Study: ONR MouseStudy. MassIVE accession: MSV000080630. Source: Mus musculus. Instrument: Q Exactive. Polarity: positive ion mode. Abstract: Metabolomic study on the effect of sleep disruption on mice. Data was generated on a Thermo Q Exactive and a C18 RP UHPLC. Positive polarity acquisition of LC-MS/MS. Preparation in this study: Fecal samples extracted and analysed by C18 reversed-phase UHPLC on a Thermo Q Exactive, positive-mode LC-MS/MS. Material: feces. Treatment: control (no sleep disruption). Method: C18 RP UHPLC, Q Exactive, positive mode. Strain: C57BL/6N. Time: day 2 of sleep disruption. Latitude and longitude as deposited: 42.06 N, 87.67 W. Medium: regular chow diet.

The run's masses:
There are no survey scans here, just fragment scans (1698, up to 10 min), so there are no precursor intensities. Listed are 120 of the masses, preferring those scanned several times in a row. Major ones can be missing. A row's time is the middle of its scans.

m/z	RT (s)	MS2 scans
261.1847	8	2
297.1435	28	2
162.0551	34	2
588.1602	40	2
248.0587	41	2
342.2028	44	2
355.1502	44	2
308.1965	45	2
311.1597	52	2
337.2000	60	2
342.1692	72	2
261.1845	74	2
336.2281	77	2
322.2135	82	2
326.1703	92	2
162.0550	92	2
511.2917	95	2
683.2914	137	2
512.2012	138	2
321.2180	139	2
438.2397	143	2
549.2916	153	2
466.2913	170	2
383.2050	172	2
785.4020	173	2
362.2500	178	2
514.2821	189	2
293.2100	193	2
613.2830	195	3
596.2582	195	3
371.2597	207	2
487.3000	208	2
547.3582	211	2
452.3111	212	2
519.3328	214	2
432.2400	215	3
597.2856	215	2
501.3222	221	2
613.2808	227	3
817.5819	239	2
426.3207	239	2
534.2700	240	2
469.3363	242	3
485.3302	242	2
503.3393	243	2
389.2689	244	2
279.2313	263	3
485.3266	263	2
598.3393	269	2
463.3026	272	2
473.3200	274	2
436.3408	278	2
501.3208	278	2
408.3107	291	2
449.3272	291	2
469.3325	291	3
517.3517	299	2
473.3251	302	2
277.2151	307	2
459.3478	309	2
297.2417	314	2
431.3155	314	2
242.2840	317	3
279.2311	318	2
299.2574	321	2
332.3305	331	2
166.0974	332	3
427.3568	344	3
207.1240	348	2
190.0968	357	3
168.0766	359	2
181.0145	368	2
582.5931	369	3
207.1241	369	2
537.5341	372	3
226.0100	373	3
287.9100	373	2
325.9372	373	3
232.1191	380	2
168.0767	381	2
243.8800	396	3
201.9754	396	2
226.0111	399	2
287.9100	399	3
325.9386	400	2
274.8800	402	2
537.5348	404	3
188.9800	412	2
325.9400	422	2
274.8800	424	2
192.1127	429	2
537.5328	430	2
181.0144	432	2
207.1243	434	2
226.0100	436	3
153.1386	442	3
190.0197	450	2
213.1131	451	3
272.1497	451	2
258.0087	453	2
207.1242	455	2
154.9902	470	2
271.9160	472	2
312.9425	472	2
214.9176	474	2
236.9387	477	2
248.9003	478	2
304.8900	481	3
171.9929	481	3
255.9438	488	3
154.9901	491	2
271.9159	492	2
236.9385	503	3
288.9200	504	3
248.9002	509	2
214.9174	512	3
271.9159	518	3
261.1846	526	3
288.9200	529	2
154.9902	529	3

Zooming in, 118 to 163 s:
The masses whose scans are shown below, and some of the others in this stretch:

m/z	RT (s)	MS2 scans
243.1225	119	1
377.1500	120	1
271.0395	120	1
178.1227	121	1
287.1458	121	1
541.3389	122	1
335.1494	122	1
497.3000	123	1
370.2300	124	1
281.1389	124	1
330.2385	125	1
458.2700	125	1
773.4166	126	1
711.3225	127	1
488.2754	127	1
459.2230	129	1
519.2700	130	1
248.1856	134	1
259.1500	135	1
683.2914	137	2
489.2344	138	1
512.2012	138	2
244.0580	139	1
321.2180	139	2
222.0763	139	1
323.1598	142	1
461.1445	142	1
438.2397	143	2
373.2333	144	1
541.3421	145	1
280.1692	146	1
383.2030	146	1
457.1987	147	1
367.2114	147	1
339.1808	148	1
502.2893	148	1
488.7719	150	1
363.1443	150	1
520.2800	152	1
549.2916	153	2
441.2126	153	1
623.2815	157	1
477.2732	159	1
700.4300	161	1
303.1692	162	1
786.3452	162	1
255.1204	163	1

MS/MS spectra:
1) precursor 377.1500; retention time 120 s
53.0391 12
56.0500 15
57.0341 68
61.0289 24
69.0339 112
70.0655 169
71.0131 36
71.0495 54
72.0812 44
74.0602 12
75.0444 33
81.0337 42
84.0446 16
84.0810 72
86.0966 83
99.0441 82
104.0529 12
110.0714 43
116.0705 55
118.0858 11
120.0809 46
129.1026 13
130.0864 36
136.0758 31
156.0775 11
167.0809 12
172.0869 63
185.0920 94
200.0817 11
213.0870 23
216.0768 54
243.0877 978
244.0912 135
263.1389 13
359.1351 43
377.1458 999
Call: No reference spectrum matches. No formula scored well. Fragments with one fitting formula: 116.0705 C5H10NO2+, 86.0966 C5H12N+, 84.0810 C5H10N+, 70.0655 C4H8N+, 69.0339 C4H5O+, 57.0341 C3H5O+. Possible markers: 70.0655 (proline immonium).

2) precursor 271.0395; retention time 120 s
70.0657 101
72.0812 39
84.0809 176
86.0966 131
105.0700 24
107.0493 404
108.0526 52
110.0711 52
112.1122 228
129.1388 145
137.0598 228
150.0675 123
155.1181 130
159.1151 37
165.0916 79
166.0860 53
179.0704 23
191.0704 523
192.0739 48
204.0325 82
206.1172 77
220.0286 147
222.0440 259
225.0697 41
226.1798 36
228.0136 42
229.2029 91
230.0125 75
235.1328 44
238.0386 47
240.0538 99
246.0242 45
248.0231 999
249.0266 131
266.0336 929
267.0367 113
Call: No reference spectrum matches. No formula scored well. Fragments with one fitting formula: 70.0657 C4H8N+.

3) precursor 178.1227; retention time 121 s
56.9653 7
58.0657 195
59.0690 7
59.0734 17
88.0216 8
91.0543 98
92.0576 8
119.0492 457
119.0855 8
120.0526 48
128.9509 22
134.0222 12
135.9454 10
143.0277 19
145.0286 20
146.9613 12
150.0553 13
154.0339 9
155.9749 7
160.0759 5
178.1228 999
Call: Ion formula C11H16NO+; adduct and structure open. This scan alone may not settle the call. Confidence 0.98.
Fragment ions: m/z 58.0657 C3H8N+ | m/z 91.0543 C7H7+ loss of C4H9NO | m/z 119.0492 C8H7O+ loss of C3H9N | m/z 178.1228 C11H16NO+ precursor
Structure candidates for C11H16NO [M]+, most likely first: 0.07 (3-formylphenyl)methyl-trimethylazanium, C[N+](C)(C)Cc1cccc(C=O)c1 | 0.04 (2-formylphenyl)methyl-trimethylazanium, C[N+](C)(C)Cc1ccccc1C=O | 0.89 not listed

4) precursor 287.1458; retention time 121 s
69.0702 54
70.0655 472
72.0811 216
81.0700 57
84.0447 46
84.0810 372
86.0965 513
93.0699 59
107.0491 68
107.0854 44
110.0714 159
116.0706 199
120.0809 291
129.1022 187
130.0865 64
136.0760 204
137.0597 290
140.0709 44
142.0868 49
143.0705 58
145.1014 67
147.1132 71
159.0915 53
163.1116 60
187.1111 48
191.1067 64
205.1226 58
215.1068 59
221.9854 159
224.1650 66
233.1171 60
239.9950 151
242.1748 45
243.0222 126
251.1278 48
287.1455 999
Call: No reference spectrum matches. No formula scored well. Fragments with one fitting formula: 159.0915 C10H11N2+, 145.1014 C11H13+, 107.0854 C8H11+, 93.0699 C7H9+, 86.0965 C5H12N+, 84.0810 C5H10N+, 84.0447 C4H6NO+, 81.0700 C6H9+, 72.0811 C4H10N+, 70.0655 C4H8N+, 69.0702 C5H9+. Possible markers: 86.0965 (leucine or isoleucine immonium), 84.0810 (lysine or pipecolate immonium), 70.0655 (proline immonium).

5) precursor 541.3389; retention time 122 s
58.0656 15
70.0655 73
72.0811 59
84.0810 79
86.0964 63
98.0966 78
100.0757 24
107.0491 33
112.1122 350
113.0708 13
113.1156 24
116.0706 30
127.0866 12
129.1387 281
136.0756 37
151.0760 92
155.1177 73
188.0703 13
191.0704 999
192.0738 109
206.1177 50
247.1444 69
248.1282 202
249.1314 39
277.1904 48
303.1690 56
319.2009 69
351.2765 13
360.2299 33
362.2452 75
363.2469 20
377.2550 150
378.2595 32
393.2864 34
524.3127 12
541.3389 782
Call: Likely formula C30H44N4O5 ([M+H]+, ion C30H45N4O5+). Confidence 0.90.
Fragment ions: m/z 70.0655 C4H8N+ | m/z 72.0811 C4H10N+ | m/z 84.0810 C5H10N+ | m/z 86.0964 C5H12N+ | m/z 98.0966 C6H12N+ | m/z 112.1122 C7H14N+ | m/z 129.1387 C7H17N2+ | m/z 151.0760 C9H11O2+ | m/z 155.1177 C8H15N2O+ | m/z 191.0704 C11H11O3+ | m/z 206.1177 C12H16NO2+ | m/z 247.1444 C14H19N2O2+ | m/z 248.1282 C14H18NO3+ | m/z 277.1904 C16H25N2O2+ | m/z 303.1690 C17H23N2O3+ | m/z 319.2009 C18H27N2O3+ | m/z 362.2452 C20H32N3O3+ | m/z 377.2550 C20H33N4O3+ | m/z 541.3389 C30H45N4O5+ precursor

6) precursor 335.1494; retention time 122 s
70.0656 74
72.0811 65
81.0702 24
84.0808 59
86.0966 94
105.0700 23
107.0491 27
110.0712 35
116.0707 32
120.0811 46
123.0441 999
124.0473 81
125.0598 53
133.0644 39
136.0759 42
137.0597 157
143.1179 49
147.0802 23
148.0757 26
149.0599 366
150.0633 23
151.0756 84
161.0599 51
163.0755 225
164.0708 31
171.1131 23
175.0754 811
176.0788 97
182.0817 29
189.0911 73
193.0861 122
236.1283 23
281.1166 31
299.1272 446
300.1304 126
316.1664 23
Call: Likely formula C18H22O6 ([M+H]+, ion C18H23O6+). Confidence 0.95.
Fragment ions: m/z 123.0441 C7H7O2+ | m/z 125.0598 C7H9O2+ | m/z 137.0597 C8H9O2+ | m/z 149.0599 C9H9O2+ | m/z 151.0756 C9H11O2+ | m/z 161.0599 C10H9O2+ | m/z 163.0755 C10H11O2+ | m/z 175.0754 C11H11O2+ | m/z 189.0911 C12H13O2+ | m/z 193.0861 C11H13O3+ | m/z 299.1272 C18H19O4+ loss of 2 H2O

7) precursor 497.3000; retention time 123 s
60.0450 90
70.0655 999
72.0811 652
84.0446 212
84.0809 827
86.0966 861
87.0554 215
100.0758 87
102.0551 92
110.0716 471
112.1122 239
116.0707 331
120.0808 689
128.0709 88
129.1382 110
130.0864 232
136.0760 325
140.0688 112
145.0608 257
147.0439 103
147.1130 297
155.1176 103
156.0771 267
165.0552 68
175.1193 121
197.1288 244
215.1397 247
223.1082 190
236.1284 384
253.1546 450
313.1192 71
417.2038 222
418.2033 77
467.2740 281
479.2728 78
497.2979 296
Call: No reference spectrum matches. Ranked ion formulas (unconfirmed): C29H41N2O5+, score 0.64. Under C29H41N2O5+: peaks explained: 313.1192 C17H17N2O4+, 253.1546 C13H21N2O3+, 236.1284 C13H18NO3+, 223.1082 C11H15N2O3+, 215.1397 C10H19N2O3+, 197.1288 C10H17N2O2+, 165.0552 C9H9O3+, 155.1176 C8H15N2O+, 147.1130 C6H15N2O2+, 147.0439 C9H7O2+, 145.0608 C5H9N2O3+, 136.0760 C8H10NO+, 130.0864 C6H12NO2+, 129.1382 C7H17N2+, 128.0709 C6H10NO2+, 120.0808 C8H10N+, 116.0707 C5H10NO2+, 112.1122 C7H14N+, 102.0551 C4H8NO2+, 100.0758 C5H10NO+, 87.0554 C3H7N2O+, 86.0966 C5H12N+, 84.0809 C5H10N+, 84.0446 C4H6NO+, 72.0811 C4H10N+, 70.0655 C4H8N+, 60.0450 C2H6NO+.

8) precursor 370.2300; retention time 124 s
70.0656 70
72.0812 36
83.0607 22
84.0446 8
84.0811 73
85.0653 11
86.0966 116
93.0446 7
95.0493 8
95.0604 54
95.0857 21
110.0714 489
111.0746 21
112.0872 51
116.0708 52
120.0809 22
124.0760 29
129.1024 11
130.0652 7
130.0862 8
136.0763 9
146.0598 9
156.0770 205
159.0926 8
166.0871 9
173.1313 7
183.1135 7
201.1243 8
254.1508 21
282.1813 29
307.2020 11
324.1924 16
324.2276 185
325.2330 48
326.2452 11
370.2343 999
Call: Ion formula probably C18H32N3O5+. Confidence 0.77.
Fragment ions: m/z 70.0656 C4H8N+ | m/z 72.0812 C4H10N+ | m/z 83.0607 C4H7N2+ | m/z 84.0811 C5H10N+ | m/z 86.0966 C5H12N+ | m/z 95.0604 C5H7N2+ | m/z 95.0857 C7H11+ | m/z 110.0714 C5H8N3+ | m/z 112.0872 C5H10N3+ | m/z 116.0708 C5H10NO2+ | m/z 120.0809 C8H10N+ | m/z 124.0760 C7H10NO+ | m/z 156.0770 C6H10N3O2+ | m/z 254.1508 C12H20N3O3+ | m/z 282.1813 C14H24N3O3+ loss of C4H8O2 | m/z 324.2276 C17H30N3O3+ loss of CH2O2 | m/z 370.2343 C18H32N3O5+ precursor

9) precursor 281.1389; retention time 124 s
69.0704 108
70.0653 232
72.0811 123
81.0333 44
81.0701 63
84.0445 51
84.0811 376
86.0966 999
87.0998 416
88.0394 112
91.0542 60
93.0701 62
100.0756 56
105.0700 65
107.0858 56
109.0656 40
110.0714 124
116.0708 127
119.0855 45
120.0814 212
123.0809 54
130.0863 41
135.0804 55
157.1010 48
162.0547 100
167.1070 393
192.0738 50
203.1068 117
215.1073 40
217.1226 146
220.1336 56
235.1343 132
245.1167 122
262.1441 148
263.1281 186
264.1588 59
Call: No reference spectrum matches. No formula scored well. Precursor loses H2O to 263.1281, CH2O2 to 235.1343, CH2O2 + H2O to 217.1226. Fragments with one fitting formula: 123.0809 C8H11O+, 120.0814 C8H10N+, 116.0708 C5H10NO2+, 107.0858 C8H11+, 105.0700 C8H9+, 93.0701 C7H9+, 91.0542 C7H7+, 88.0394 C3H6NO2+, 86.0966 C5H12N+, 84.0811 C5H10N+, 84.0445 C4H6NO+, 81.0701 C6H9+, 72.0811 C4H10N+, 70.0653 C4H8N+, 69.0704 C5H9+. Possible markers: 120.0814 (phenylalanine immonium), 86.0966 (leucine or isoleucine immonium), 84.0811 (lysine or pipecolate immonium).

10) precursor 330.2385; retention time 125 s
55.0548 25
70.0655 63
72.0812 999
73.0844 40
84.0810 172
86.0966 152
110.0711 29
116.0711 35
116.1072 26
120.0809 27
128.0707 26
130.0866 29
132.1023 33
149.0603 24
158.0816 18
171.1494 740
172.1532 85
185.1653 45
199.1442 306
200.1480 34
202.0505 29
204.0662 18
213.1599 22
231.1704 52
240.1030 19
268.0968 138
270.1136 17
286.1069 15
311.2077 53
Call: Likely formula C16H31N3O4 ([M+H]+, ion C16H32N3O4+). Confidence 0.97.
Fragment ions: m/z 70.0655 C4H8N+ | m/z 72.0812 C4H10N+ | m/z 84.0810 C5H10N+ | m/z 86.0966 C5H12N+ | m/z 171.1494 C9H19N2O+ | m/z 185.1653 C10H21N2O+ | m/z 199.1442 C10H19N2O2+ | m/z 231.1704 C11H23N2O3+ loss of C5H9NO
Structure candidates for C16H31N3O4 [M+H]+, most likely first: 0.29 Val-Val-Leu, CC(C)CC(NC(=O)C(NC(=O)C(N)C(C)C)C(C)C)C(=O)O | 0.18 Val-Val-Ile, CCC(C)C(NC(=O)C(NC(=O)C(N)C(C)C)C(C)C)C(=O)O | 0.53 not listed

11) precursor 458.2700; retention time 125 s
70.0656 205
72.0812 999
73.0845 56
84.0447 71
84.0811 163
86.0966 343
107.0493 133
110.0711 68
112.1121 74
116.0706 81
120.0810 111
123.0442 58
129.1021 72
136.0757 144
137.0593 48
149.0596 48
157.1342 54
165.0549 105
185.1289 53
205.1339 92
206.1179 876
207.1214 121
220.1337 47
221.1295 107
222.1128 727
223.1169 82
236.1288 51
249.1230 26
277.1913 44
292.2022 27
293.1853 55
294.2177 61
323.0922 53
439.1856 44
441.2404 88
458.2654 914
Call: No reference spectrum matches. Ranked ion formulas (unconfirmed): C22H40N3O5S+, score 0.16. Fragments with one fitting formula: 157.1342 C8H17N2O+, 120.0810 C8H10N+, 116.0706 C5H10NO2+, 112.1121 C7H14N+, 86.0966 C5H12N+, 84.0811 C5H10N+, 84.0447 C4H6NO+, 72.0812 C4H10N+, 70.0656 C4H8N+. Possible markers: 86.0966 (leucine or isoleucine immonium), 84.0811 (lysine or pipecolate immonium), 70.0656 (proline immonium).

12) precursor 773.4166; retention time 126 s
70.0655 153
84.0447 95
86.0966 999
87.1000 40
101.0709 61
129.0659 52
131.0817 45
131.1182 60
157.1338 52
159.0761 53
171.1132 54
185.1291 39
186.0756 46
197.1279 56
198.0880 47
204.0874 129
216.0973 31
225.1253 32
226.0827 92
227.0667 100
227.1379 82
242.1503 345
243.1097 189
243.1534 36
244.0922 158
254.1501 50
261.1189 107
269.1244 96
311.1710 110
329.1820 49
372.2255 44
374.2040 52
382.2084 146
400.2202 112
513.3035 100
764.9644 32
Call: Ion formula probably C32H57N10O12+. Confidence 0.52.
Fragment ions: m/z 70.0655 C4H8N+ | m/z 84.0447 C4H6NO+ | m/z 86.0966 C5H12N+ | m/z 101.0709 C4H9N2O+ | m/z 129.0659 C5H9N2O2+ | m/z 131.0817 C5H11N2O2+ | m/z 131.1182 C6H15N2O+ | m/z 157.1338 C8H17N2O+ | m/z 159.0761 C6H11N2O3+ | m/z 171.1132 C8H15N2O2+ | m/z 186.0756 C8H12NO4+ | m/z 197.1279 C10H17N2O2+ | m/z 198.0880 C8H12N3O3+ | m/z 242.1503 C11H20N3O3+ | m/z 244.0922 C9H14N3O5+ | m/z 254.1501 C12H20N3O3+ | m/z 261.1189 C9H17N4O5+

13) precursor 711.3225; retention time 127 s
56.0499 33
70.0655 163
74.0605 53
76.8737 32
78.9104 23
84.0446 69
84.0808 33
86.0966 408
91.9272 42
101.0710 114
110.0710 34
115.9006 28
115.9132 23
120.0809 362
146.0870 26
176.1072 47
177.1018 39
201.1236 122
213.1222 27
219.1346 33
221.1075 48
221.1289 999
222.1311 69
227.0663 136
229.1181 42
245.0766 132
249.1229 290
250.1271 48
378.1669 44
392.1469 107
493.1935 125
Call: Likely formula C31H46N6O13 ([M+H]+, ion C31H47N6O13+). Confidence 0.96. Likely class: Carboxylic acids and derivatives.
Fragment ions: m/z 70.0655 C4H8N+ | m/z 74.0605 C3H8NO+ | m/z 84.0446 C4H6NO+ | m/z 86.0966 C5H12N+ | m/z 101.0710 C4H9N2O+ | m/z 120.0809 C8H10N+ | m/z 176.1072 C11H14NO+ | m/z 201.1236 C9H17N2O3+ | m/z 221.1075 C15H13N2+ | m/z 221.1289 C12H17N2O2+ | m/z 229.1181 C10H17N2O4+ | m/z 249.1229 C13H17N2O3+ | m/z 378.1669 C18H24N3O6+ | m/z 392.1469 C18H22N3O7+

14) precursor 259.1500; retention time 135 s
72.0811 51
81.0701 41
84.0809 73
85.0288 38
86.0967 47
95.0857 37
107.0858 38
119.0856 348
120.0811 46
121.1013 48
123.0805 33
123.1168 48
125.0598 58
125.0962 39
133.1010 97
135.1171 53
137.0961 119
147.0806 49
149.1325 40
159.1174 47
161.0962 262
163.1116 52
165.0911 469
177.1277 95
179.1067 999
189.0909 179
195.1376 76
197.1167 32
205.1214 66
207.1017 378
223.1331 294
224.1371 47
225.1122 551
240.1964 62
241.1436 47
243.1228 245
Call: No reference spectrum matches. No formula scored well. Fragments with one fitting formula: 135.1171 C10H15+, 133.1010 C10H13+, 119.0856 C9H11+.

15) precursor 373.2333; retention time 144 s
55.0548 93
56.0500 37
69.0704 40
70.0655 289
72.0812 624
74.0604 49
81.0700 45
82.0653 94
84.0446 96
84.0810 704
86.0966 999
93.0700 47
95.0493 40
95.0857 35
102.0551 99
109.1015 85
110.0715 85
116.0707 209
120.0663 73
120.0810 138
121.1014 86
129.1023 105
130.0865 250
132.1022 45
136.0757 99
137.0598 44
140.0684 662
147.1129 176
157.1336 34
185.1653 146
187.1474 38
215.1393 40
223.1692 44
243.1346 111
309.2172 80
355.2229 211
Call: Likely formula C18H32N2O6 ([M+H]+, ion C18H33N2O6+). Confidence 0.96. Likely class: Carboxylic acids and derivatives.
Fragment ions: m/z 55.0548 C4H7+ | m/z 70.0655 C4H8N+ | m/z 72.0812 C4H10N+ | m/z 74.0604 C3H8NO+ | m/z 81.0700 C6H9+ | m/z 82.0653 C5H8N+ | m/z 84.0446 C4H6NO+ | m/z 84.0810 C5H10N+ | m/z 86.0966 C5H12N+ | m/z 93.0700 C7H9+ | m/z 102.0551 C4H8NO2+ | m/z 109.1015 C8H13+ | m/z 116.0707 C5H10NO2+ | m/z 120.0663 C4H10NO3+ | m/z 120.0810 C8H10N+ | m/z 121.1014 C9H13+ | m/z 129.1023 C6H13N2O+ | m/z 130.0865 C6H12NO2+ | m/z 132.1022 C6H14NO2+ | m/z 136.0757 C8H10NO+ | m/z 137.0598 C8H9O2+ | m/z 147.1129 C6H15N2O2+ | m/z 185.1653 C10H21N2O+ | m/z 223.1692 C14H23O2+ | m/z 243.1346 C11H19N2O4+ | m/z 309.2172 C17H29N2O3+ loss of CH2O2 + H2O | m/z 355.2229 C18H31N2O5+ loss of H2O

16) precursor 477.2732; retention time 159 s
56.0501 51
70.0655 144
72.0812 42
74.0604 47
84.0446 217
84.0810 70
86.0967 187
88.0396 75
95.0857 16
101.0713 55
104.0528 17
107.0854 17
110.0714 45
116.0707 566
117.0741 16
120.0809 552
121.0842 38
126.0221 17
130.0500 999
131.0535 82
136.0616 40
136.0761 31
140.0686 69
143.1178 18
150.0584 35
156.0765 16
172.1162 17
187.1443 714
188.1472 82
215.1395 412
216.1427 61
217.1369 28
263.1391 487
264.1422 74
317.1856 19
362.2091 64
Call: Likely formula C24H36N4O6 ([M+H]+, ion C24H37N4O6+). Confidence 0.90. Likely class: Polypeptides.
Fragment ions: m/z 56.0501 C3H6N+ | m/z 70.0655 C4H8N+ | m/z 72.0812 C4H10N+ | m/z 74.0604 C3H8NO+ | m/z 84.0446 C4H6NO+ | m/z 84.0810 C5H10N+ | m/z 86.0967 C5H12N+ | m/z 88.0396 C3H6NO2+ | m/z 101.0713 C4H9N2O+ | m/z 110.0714 C5H8N3+ | m/z 116.0707 C5H10NO2+ | m/z 120.0809 C8H10N+ | m/z 130.0500 C5H8NO3+ | m/z 187.1443 C9H19N2O2+ | m/z 215.1395 C10H19N2O3+ | m/z 263.1391 C14H19N2O3+
Structure candidates for C24H36N4O6 [M+H]+, most likely first: 0.13 CCC(C)C(NC(=O)C(N)C(C)O)C(=O)NC(Cc1ccccc1)C(=O)N1CCCC1C(=O)O (in silico) | 0.08 CC(C)CC(NC(=O)C(N)C(C)O)C(=O)NC(Cc1ccccc1)C(=O)N1CCCC1C(=O)O (in silico) | 0.79 not listed

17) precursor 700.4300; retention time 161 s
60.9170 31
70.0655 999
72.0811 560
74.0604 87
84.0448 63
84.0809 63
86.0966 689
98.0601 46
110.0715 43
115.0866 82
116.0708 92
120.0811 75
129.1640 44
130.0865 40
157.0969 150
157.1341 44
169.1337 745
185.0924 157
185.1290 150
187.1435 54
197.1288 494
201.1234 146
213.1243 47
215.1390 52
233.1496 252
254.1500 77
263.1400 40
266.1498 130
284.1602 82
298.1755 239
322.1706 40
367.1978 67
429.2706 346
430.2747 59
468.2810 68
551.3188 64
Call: Likely formula C32H57N7O10 ([M+H]+, ion C32H58N7O10+). Confidence 0.98.
Fragment ions: m/z 70.0655 C4H8N+ | m/z 72.0811 C4H10N+ | m/z 74.0604 C3H8NO+ | m/z 84.0448 C4H6NO+ | m/z 84.0809 C5H10N+ | m/z 86.0966 C5H12N+ | m/z 98.0601 C5H8NO+ | m/z 110.0715 C5H8N3+ | m/z 115.0866 C5H11N2O+ | m/z 116.0708 C5H10NO2+ | m/z 120.0811 C8H10N+ | m/z 129.1640 C9H21+ | m/z 130.0865 C6H12NO2+ | m/z 157.0969 C7H13N2O2+ | m/z 157.1341 C8H17N2O+ | m/z 169.1337 C9H17N2O+ | m/z 185.0924 C8H13N2O3+ | m/z 185.1290 C9H17N2O2+ | m/z 187.1435 C9H19N2O2+ | m/z 197.1288 C10H17N2O2+ | m/z 201.1234 C9H17N2O3+ | m/z 213.1243 C10H17N2O3+ | m/z 215.1390 C10H19N2O3+ | m/z 254.1500 C12H20N3O3+ | m/z 266.1498 C13H20N3O3+ | m/z 298.1755 C14H24N3O4+

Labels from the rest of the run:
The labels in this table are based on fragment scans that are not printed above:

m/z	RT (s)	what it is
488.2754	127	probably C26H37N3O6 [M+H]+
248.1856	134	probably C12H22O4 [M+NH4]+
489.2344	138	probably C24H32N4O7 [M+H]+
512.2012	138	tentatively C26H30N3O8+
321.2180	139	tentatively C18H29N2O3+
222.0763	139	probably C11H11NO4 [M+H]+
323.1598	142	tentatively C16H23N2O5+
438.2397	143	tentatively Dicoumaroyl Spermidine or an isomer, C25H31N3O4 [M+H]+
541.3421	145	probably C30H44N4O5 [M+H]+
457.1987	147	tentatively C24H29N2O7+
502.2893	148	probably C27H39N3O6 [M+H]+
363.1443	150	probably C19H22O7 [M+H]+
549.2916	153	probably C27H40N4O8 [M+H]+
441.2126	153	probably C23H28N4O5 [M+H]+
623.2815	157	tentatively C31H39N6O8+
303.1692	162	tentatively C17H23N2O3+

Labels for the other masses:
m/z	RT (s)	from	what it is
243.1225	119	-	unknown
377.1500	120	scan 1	unknown
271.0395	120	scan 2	unknown
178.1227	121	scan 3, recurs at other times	probably C11H16NO+ (perhaps background, or a peak's tail)
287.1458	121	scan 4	unknown
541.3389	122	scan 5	probably C30H44N4O5 [M+H]+
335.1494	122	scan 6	probably C18H22O6 [M+H]+
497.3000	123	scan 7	unknown
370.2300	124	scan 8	tentatively C18H32N3O5+
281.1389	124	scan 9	unknown
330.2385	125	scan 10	probably C16H31N3O4 [M+H]+
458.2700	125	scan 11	unknown
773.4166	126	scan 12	tentatively C32H57N10O12+
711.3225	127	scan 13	probably C31H46N6O13 [M+H]+
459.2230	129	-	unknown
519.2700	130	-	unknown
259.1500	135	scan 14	unknown
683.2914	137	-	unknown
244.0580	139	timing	probably [M+Na]+ of the molecule that gives 222.0763 (C11H11NO4)
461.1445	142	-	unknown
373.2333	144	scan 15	probably C18H32N2O6 [M+H]+
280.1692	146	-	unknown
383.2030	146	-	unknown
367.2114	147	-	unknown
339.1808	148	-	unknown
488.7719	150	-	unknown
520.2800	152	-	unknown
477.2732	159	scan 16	probably C24H36N4O6 [M+H]+
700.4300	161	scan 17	probably C32H57N7O10 [M+H]+
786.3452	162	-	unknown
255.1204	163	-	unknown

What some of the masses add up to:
- At 139 s, 2 masses probably come from one molecule, C11H11NO4: 222.0763 [M+H]+ and 244.0580 [M+Na]+.